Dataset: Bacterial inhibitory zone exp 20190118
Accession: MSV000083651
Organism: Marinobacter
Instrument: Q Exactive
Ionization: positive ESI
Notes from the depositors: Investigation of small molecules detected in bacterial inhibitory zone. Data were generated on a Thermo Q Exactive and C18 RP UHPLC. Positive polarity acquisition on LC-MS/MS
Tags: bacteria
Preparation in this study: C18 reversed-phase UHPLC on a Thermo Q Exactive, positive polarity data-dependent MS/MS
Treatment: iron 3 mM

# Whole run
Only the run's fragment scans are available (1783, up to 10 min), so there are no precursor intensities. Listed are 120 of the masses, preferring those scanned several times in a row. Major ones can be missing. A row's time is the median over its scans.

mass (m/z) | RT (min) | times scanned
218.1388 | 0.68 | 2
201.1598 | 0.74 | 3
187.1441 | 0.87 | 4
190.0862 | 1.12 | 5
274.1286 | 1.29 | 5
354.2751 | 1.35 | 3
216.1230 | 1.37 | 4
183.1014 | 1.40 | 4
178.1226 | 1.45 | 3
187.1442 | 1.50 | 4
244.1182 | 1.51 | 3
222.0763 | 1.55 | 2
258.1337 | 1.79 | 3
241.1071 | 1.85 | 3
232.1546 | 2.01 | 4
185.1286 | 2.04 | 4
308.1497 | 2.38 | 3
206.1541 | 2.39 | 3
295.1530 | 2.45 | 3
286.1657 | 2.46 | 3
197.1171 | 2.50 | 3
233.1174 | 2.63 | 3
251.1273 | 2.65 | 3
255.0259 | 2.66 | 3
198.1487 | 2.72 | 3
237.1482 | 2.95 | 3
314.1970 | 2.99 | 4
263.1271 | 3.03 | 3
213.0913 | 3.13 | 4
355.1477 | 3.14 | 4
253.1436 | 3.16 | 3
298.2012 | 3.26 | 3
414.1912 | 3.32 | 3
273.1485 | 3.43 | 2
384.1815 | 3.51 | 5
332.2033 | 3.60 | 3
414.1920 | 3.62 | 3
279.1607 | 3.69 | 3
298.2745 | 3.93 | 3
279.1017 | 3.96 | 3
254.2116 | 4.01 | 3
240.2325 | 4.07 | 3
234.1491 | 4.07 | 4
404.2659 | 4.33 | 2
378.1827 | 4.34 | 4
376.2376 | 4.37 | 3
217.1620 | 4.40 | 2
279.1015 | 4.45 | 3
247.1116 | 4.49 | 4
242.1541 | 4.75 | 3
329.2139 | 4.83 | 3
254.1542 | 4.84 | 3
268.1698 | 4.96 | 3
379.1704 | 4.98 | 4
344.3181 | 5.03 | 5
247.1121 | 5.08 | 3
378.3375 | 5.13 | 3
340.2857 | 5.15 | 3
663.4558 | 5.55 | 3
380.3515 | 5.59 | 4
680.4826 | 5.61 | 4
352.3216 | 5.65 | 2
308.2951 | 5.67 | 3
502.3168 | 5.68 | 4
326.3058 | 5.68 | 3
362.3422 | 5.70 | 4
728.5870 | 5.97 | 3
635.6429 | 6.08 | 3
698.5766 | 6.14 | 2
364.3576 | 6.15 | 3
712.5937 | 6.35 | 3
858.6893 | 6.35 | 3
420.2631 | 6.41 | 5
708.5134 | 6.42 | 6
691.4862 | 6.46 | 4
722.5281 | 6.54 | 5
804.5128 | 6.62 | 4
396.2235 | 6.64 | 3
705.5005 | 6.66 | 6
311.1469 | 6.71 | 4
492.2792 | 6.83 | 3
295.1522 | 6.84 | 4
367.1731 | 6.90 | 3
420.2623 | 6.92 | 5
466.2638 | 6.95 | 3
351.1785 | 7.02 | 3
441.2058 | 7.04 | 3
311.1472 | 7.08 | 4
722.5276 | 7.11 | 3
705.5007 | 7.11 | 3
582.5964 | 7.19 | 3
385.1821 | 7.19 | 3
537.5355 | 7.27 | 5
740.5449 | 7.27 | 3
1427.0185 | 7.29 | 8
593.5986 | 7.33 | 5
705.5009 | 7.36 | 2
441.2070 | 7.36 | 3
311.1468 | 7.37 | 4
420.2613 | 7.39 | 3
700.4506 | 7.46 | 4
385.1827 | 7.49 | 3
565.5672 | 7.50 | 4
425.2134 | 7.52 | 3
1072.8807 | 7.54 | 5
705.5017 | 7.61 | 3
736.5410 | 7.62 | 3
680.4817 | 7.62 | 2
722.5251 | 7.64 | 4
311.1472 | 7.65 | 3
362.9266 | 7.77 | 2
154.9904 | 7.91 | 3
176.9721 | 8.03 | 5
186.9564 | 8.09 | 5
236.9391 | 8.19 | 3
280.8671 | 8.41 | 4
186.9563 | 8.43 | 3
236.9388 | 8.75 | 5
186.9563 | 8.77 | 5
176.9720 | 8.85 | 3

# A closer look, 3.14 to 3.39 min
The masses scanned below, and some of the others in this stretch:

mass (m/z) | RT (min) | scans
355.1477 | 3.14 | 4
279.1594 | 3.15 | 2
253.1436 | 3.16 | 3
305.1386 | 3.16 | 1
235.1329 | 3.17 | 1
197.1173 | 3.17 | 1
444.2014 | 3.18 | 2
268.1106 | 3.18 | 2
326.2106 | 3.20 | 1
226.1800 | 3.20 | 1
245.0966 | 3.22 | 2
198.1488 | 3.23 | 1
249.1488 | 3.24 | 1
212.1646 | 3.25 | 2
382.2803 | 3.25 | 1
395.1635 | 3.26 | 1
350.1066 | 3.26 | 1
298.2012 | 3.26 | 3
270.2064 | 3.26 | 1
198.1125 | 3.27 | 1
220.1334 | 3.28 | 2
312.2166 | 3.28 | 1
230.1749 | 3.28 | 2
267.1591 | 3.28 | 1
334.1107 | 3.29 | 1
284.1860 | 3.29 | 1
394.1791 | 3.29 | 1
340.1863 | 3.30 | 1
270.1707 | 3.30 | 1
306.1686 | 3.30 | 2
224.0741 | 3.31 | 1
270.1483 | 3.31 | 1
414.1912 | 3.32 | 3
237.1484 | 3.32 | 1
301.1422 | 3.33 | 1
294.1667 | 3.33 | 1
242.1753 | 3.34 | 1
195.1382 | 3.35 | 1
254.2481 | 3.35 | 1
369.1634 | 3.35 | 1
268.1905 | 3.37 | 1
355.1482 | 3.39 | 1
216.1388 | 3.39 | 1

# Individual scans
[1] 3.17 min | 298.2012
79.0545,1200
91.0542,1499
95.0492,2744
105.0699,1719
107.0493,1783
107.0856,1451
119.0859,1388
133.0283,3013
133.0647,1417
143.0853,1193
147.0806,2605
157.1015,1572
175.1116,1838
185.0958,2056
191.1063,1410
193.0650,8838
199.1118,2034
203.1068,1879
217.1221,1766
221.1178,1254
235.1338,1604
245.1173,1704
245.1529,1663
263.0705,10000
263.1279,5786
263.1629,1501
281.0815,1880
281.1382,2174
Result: Likely formula C16H24O4 ([M+NH4]+, ion C16H28NO4+).
Peaks: 79.0545 C6H7+ | 91.0542 C7H7+ | 95.0492 C6H7O+ | 105.0699 C8H9+ | 107.0493 C7H7O+ | 107.0856 C8H11+ | 119.0859 C9H11+ | 133.0283 C8H5O2+ | 133.0647 C9H9O+ | 143.0853 C11H11+ | 147.0806 C10H11O+ | 157.1015 C12H13+ | 185.0958 C13H13O+ | 199.1118 C14H15O+ | 203.1068 C13H15O2+ | 217.1221 C14H17O2+ | 221.1178 C13H17O3+ | 235.1338 C14H19O3+ | 245.1529 C16H21O2+ | 263.1629 C16H23O3+

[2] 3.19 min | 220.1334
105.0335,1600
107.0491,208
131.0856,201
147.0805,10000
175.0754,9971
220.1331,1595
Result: Ion formula probably C13H18NO2+.
Peaks: 105.0335 C7H5O+ | 147.0805 C10H11O+ | 175.0754 C11H11O2+ | 220.1331 C13H18NO2+ (precursor)

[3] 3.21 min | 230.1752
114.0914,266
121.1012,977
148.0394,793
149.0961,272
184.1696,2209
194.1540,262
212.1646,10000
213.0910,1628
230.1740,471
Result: Likely formula C12H23NO3 ([M+H]+, ion C12H24NO3+). Class: Fatty Acyls.
Structure candidates for C12H23NO3 [M+H]+, most likely first: 20% 10-(dimethylamino)-10-oxodecanoic acid, CN(C)C(=O)CCCCCCCCC(=O)O (in silico) | 80% other
Peaks: 121.1012 C9H13+ | 184.1696 C11H22NO+ | 212.1646 C12H22NO2+ | 230.1740 C12H24NO3+ (precursor)

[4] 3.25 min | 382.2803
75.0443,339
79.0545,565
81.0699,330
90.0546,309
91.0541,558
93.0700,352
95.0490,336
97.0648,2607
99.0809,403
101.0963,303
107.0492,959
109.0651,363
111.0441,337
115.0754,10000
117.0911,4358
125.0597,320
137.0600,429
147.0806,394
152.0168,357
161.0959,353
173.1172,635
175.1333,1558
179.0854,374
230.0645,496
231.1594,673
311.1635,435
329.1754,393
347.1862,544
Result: Likely formula C18H36O7 ([M+NH4]+, ion C18H40NO7+). Class: Organooxygen compounds.
Structure candidates for C18H36O7 [M+NH4]+, most likely first: 7% CC(O)COC(C)COC(C)COC(C)COC(C)COCC1CO1 (in silico) | 4% CC(O)COC(C)COCC(C)OCC(C)OCC1COC(C)(C)O1 | 3% CC(=O)COCC(C)OCC(C)OCC(C)OCC(C)OCC(C)O (in silico) | 86% other
Peaks: 79.0545 C6H7+ | 91.0541 C7H7+ | 97.0648 C6H9O+ | 99.0809 C6H11O+ | 107.0492 C7H7O+ | 115.0754 C6H11O2+ | 117.0911 C6H13O2+ | 137.0600 C8H9O2+ | 173.1172 C9H17O3+ | 175.1333 C9H19O3+

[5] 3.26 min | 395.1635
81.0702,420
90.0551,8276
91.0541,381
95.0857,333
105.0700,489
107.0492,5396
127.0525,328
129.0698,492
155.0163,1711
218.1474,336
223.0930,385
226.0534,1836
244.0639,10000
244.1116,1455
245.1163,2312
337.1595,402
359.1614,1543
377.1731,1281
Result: Fragments with one fitting formula: 90.0551 C3H8NO2+. Ranked ion formulas (unconfirmed): C19H27N2O5S+, score 0.24.

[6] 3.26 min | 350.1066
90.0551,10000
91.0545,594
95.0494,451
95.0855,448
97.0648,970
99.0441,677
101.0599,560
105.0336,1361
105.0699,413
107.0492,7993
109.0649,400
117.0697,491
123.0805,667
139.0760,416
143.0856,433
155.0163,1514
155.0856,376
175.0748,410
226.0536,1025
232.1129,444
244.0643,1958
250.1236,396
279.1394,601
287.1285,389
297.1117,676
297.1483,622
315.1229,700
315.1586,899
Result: Fragments with one fitting formula: 91.0545 C7H7+, 90.0551 C3H8NO2+. Ranked ion formulas (unconfirmed): C17H20NO5S+, score 0.16.

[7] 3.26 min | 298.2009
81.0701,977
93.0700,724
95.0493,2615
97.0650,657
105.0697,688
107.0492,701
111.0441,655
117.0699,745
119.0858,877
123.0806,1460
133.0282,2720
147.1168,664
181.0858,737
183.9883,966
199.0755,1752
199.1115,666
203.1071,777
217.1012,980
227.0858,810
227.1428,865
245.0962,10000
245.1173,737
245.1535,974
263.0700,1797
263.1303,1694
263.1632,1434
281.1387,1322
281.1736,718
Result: Likely formula C16H24O4 ([M+NH4]+, ion C16H28NO4+). Much of the strong signal is not assigned to this ion.

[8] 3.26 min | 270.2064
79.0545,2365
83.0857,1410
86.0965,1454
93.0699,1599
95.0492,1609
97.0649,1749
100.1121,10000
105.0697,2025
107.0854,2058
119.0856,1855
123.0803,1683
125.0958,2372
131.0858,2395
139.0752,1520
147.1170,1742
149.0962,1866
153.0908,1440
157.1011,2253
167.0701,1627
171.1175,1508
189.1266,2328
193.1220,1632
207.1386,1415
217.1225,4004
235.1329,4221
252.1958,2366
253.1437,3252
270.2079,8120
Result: Likely formula C15H27NO3 ([M+H]+, ion C15H28NO3+).
Peaks: 79.0545 C6H7+ | 83.0857 C6H11+ | 86.0965 C5H12N+ | 93.0699 C7H9+ | 95.0492 C6H7O+ | 97.0649 C6H9O+ | 100.1121 C6H14N+ | 105.0697 C8H9+ | 107.0854 C8H11+ | 119.0856 C9H11+ | 125.0958 C8H13O+ | 131.0858 C10H11+ | 139.0752 C8H11O2+ | 147.1170 C11H15+ | 153.0908 C9H13O2+ | 157.1011 C12H13+ | 171.1175 C13H15+ | 189.1266 C13H17O+ | 193.1220 C12H17O2+ | 207.1386 C13H19O2+ | 252.1958 C15H26NO2+ | 270.2079 C15H28NO3+ (precursor)

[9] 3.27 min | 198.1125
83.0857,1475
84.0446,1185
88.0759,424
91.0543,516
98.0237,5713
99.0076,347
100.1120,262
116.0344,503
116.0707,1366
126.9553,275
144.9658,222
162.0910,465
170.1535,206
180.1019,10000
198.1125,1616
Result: Likely formula C10H15NO3 ([M+H]+, ion C10H16NO3+).
Structure candidates for C10H15NO3 [M+H]+, most likely first: 17% 4-(cyclohexylamino)-4-oxobut-2-enoic acid, O=C(O)C=CC(=O)NC1CCCCC1 | 83% other
Peaks: 83.0857 C6H11+ | 84.0446 C4H6NO+ | 88.0759 C4H10NO+ | 91.0543 C7H7+ | 98.0237 C4H4NO2+ | 116.0344 C4H6NO3+ | 116.0707 C5H10NO2+ | 162.0910 C10H12NO+ | 180.1019 C10H14NO2+ | 198.1125 C10H16NO3+ (precursor)

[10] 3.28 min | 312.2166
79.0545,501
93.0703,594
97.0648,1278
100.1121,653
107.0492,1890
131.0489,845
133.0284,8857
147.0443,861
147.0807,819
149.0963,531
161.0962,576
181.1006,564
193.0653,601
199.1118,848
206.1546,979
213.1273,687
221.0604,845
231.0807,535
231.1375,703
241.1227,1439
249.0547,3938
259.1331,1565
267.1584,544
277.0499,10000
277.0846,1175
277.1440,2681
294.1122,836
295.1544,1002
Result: Fragments with one fitting formula: 100.1121 C6H14N+, 93.0703 C7H9+, 79.0545 C6H7+.

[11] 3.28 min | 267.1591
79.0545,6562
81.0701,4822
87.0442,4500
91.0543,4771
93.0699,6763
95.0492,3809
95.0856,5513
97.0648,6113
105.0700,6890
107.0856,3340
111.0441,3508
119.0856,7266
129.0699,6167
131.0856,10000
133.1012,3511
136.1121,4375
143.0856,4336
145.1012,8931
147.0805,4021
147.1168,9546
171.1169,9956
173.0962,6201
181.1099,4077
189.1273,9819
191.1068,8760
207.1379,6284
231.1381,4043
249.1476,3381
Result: Ion formula probably C15H23O4+.
Peaks: 79.0545 C6H7+ | 81.0701 C6H9+ | 87.0442 C4H7O2+ | 91.0543 C7H7+ | 93.0699 C7H9+ | 95.0492 C6H7O+ | 95.0856 C7H11+ | 97.0648 C6H9O+ | 105.0700 C8H9+ | 107.0856 C8H11+ | 111.0441 C6H7O2+ | 119.0856 C9H11+ | 129.0699 C10H9+ | 131.0856 C10H11+ | 133.1012 C10H13+ | 143.0856 C11H11+ | 145.1012 C11H13+ | 147.0805 C10H11O+ | 147.1168 C11H15+ | 171.1169 C13H15+ | 173.0962 C12H13O+ | 189.1273 C13H17O+ | 191.1068 C12H15O2+ | 207.1379 C13H19O2+ | 231.1381 C15H19O2+ | 249.1476 C15H21O3+

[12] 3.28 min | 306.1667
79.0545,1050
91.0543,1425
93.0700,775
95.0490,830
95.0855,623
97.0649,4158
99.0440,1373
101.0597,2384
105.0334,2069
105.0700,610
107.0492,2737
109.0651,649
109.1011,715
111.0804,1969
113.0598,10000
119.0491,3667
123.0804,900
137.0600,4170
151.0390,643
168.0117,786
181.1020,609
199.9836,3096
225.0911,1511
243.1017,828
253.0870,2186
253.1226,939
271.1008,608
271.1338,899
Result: Ion formula C15H25NNaO4+; adduct and structure open. This ion alone may not settle the call.
Peaks: 79.0545 C6H7+ | 91.0543 C7H7+ | 93.0700 C7H9+ | 95.0490 C6H7O+ | 95.0855 C7H11+ | 97.0649 C6H9O+ | 99.0440 C5H7O2+ | 101.0597 C5H9O2+ | 105.0334 C7H5O+ | 105.0700 C8H9+ | 107.0492 C7H7O+ | 109.0651 C7H9O+ | 109.1011 C8H13+ | 111.0804 C7H11O+ | 113.0598 C6H9O2+ | 119.0491 C8H7O+ | 137.0600 C8H9O2+ | 151.0390 C8H7O3+ | 181.1020 C14H13+

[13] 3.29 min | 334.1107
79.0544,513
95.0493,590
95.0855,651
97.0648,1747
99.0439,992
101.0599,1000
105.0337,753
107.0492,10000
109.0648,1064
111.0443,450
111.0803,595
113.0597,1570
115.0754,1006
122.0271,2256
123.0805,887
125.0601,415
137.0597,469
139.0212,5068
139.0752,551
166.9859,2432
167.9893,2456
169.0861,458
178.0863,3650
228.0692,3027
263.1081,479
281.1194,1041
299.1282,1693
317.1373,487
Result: Ion formula probably C17H20NO4S+.
Peaks: 79.0544 C6H7+ | 95.0493 C6H7O+ | 95.0855 C7H11+ | 97.0648 C6H9O+ | 99.0439 C5H7O2+ | 101.0599 C5H9O2+ | 105.0337 C7H5O+ | 107.0492 C7H7O+ | 109.0648 C7H9O+ | 111.0443 C6H7O2+ | 111.0803 C7H11O+ | 113.0597 C6H9O2+ | 115.0754 C6H11O2+ | 122.0271 C3H8NO2S+ | 125.0601 C7H9O2+ | 137.0597 C8H9O2+ | 139.0212 C7H7OS+ | 139.0752 C8H11O2+ | 169.0861 C9H13O3+ | 178.0863 C10H12NO2+ | 228.0692 C10H14NO3S+

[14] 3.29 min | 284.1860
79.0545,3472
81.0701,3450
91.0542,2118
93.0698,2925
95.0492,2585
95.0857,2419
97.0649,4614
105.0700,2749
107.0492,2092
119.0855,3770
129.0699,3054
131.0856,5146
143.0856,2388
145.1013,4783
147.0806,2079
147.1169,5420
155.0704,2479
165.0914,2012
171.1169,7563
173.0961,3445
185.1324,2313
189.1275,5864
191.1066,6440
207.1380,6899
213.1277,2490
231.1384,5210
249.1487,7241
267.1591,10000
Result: Ion formula C15H26NO4+; adduct and structure open.
Peaks: 79.0545 C6H7+ | 81.0701 C6H9+ | 91.0542 C7H7+ | 93.0698 C7H9+ | 95.0492 C6H7O+ | 95.0857 C7H11+ | 97.0649 C6H9O+ | 105.0700 C8H9+ | 107.0492 C7H7O+ | 119.0855 C9H11+ | 129.0699 C10H9+ | 131.0856 C10H11+ | 143.0856 C11H11+ | 145.1013 C11H13+ | 147.0806 C10H11O+ | 147.1169 C11H15+ | 155.0704 C8H11O3+ | 165.0914 C10H13O2+ | 171.1169 C13H15+ | 173.0961 C12H13O+ | 185.1324 C14H17+ | 189.1275 C13H17O+ | 191.1066 C12H15O2+ | 207.1380 C13H19O2+ | 213.1277 C15H17O+ | 231.1384 C15H19O2+ | 249.1487 C15H21O3+ | 267.1591 C15H23O4+

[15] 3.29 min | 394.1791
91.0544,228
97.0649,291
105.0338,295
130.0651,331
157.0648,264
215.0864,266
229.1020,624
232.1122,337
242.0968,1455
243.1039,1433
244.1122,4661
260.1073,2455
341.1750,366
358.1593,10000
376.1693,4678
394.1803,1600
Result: Losses from the precursor: H2O to 376.1693, 2 H2O to 358.1593. Ranked ion formulas (unconfirmed): C27H24NO2+, score 0.74; C19H28N3O4S+, score 0.11. If C27H24NO2+: assigned ions: 376.1693 C27H22NO+, 358.1593 C27H20N+, 260.1073 C18H14NO+, 244.1122 C18H14N+, 242.0968 C18H12N+, 229.1020 C18H13+.

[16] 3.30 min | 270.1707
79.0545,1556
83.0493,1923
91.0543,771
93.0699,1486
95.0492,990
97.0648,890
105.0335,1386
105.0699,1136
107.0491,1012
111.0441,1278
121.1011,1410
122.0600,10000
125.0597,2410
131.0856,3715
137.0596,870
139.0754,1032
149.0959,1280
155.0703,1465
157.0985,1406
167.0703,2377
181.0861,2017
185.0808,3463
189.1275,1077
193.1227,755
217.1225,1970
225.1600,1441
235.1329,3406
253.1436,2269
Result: Ion formula C14H24NO4+; adduct and structure open.
Peaks: 79.0545 C6H7+ | 83.0493 C5H7O+ | 91.0543 C7H7+ | 93.0699 C7H9+ | 95.0492 C6H7O+ | 97.0648 C6H9O+ | 105.0335 C7H5O+ | 105.0699 C8H9+ | 107.0491 C7H7O+ | 111.0441 C6H7O2+ | 121.1011 C9H13+ | 125.0597 C7H9O2+ | 131.0856 C10H11+ | 137.0596 C8H9O2+ | 139.0754 C8H11O2+ | 149.0959 C10H13O+ | 155.0703 C8H11O3+ | 167.0703 C9H11O3+ | 181.0861 C10H13O3+ | 185.0808 C9H13O4+ | 189.1275 C13H17O+ | 193.1227 C12H17O2+ | 217.1225 C14H17O2+ | 235.1329 C14H19O3+ | 253.1436 C14H21O4+

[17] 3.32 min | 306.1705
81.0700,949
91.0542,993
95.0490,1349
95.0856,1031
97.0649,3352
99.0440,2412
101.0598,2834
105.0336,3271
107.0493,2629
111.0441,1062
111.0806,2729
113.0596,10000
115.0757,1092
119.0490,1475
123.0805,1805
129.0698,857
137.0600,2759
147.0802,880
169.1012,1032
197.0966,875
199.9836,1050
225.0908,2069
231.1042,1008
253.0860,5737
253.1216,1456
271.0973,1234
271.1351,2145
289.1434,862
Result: Likely formula C17H20O4 ([M+NH4]+, ion C17H24NO4+).
Structure candidates for C17H23NO4 [M+H]+, most likely first: 12% Cetraxate, NCC1CCC(C(=O)Oc2ccc(CCC(=O)O)cc2)CC1 | 88% other
Peaks: 81.0700 C6H9+ | 91.0542 C7H7+ | 95.0490 C6H7O+ | 95.0856 C7H11+ | 97.0649 C6H9O+ | 99.0440 C5H7O2+ | 101.0598 C5H9O2+ | 105.0336 C7H5O+ | 107.0493 C7H7O+ | 111.0441 C6H7O2+ | 111.0806 C7H11O+ | 113.0596 C6H9O2+ | 115.0757 C6H11O2+ | 119.0490 C8H7O+ | 129.0698 C10H9+ | 137.0600 C8H9O2+ | 147.0802 C10H11O+ | 169.1012 C13H13+ | 197.0966 C14H13O+ | 225.0908 C15H13O2+ | 253.1216 C17H17O2+ | 271.1351 C17H19O3+ | 289.1434 C17H21O4+

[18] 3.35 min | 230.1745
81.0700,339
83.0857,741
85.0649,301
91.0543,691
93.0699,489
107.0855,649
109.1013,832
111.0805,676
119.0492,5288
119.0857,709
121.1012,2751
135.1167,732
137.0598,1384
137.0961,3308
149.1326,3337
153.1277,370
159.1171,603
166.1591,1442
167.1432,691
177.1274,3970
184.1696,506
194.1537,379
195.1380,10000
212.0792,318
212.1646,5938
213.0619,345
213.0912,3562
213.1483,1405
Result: Ion formula C12H24NO3+; adduct and structure open. Class: Lactones.
Peaks: 83.0857 C6H11+ | 91.0543 C7H7+ | 93.0699 C7H9+ | 107.0855 C8H11+ | 109.1013 C8H13+ | 111.0805 C7H11O+ | 119.0492 C8H7O+ | 119.0857 C9H11+ | 121.1012 C9H13+ | 135.1167 C10H15+ | 137.0961 C9H13O+ | 149.1326 C11H17+ | 159.1171 C12H15+ | 166.1591 C11H20N+ | 167.1432 C11H19O+ | 177.1274 C12H17O+ | 184.1696 C11H22NO+ | 195.1380 C12H19O2+ | 212.1646 C12H22NO2+ | 213.1483 C12H21O3+

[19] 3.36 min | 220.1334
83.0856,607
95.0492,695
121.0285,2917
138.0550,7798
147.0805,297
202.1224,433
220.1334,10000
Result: Likely formula C13H17NO2 ([M+H]+, ion C13H18NO2+). Class: Benzene and substituted derivatives.
Structure candidates for C13H17NO2 [M+H]+, most likely first: 10% N-cyclohexyl-4-hydroxybenzamide, O=C(NC1CCCCC1)c1ccc(O)cc1 | 8% N-cyclohexyl-2-hydroxybenzamide, O=C(NC1CCCCC1)c1ccccc1O | 82% other
Peaks: 83.0856 C6H11+ | 95.0492 C6H7O+ | 121.0285 C7H5O2+ | 138.0550 C7H8NO2+ | 202.1224 C13H16NO+ | 220.1334 C13H18NO2+ (precursor)

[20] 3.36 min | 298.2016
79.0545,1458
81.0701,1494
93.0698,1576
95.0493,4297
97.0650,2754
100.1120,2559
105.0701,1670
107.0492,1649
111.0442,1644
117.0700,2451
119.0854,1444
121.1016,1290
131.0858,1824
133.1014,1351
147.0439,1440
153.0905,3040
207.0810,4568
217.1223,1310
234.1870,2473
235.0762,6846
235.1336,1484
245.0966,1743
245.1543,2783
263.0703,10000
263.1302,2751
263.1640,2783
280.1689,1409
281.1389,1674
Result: Ion formula probably C16H28NO4+.
Peaks: 79.0545 C6H7+ | 81.0701 C6H9+ | 93.0698 C7H9+ | 95.0493 C6H7O+ | 97.0650 C6H9O+ | 105.0701 C8H9+ | 107.0492 C7H7O+ | 111.0442 C6H7O2+ | 117.0700 C9H9+ | 119.0854 C9H11+ | 121.1016 C9H13+ | 131.0858 C10H11+ | 133.1014 C10H13+ | 147.0439 C9H7O2+ | 153.0905 C9H13O2+ | 217.1223 C14H17O2+ | 234.1870 C15H24NO+ | 235.1336 C14H19O3+ | 245.1543 C16H21O2+ | 263.1640 C16H23O3+ | 280.1689 C16H24O4+•

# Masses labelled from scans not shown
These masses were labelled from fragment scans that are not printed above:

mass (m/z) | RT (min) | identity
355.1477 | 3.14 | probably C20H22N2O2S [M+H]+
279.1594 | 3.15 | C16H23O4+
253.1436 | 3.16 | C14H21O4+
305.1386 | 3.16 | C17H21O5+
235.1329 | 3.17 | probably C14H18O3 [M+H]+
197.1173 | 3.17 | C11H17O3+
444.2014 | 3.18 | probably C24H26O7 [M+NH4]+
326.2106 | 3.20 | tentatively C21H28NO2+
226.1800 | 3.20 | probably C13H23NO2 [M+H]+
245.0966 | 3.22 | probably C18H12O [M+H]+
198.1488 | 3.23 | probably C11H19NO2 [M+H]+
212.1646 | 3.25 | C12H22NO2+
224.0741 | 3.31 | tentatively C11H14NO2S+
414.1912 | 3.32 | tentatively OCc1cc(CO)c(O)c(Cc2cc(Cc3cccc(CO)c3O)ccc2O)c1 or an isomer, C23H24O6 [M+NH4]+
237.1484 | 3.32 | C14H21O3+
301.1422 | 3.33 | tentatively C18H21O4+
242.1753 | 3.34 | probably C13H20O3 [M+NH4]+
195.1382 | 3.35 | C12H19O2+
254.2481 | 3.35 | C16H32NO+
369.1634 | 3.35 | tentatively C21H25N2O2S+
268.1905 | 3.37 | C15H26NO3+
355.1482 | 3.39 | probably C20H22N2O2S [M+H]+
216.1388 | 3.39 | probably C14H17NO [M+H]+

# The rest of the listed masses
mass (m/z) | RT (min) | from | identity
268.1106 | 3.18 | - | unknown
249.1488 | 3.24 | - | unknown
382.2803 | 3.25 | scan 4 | probably C18H36O7 [M+NH4]+
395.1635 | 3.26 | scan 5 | unknown
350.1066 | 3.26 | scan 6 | unknown
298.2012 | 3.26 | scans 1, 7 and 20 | probably C16H24O4 [M+NH4]+
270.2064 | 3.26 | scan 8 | probably C15H27NO3 [M+H]+
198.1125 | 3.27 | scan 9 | probably C10H15NO3 [M+H]+
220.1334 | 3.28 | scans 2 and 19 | probably C13H17NO2 [M+H]+
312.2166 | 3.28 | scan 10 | unknown
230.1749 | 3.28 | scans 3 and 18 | probably C12H23NO3 [M+H]+
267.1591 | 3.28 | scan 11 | tentatively C15H23O4+
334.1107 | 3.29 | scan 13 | tentatively C17H20NO4S+
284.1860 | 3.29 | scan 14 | C15H26NO4+
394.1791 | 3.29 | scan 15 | unknown
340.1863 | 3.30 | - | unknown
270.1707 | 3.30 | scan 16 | C14H24NO4+
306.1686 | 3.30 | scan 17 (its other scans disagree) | probably C17H20O4 [M+NH4]+
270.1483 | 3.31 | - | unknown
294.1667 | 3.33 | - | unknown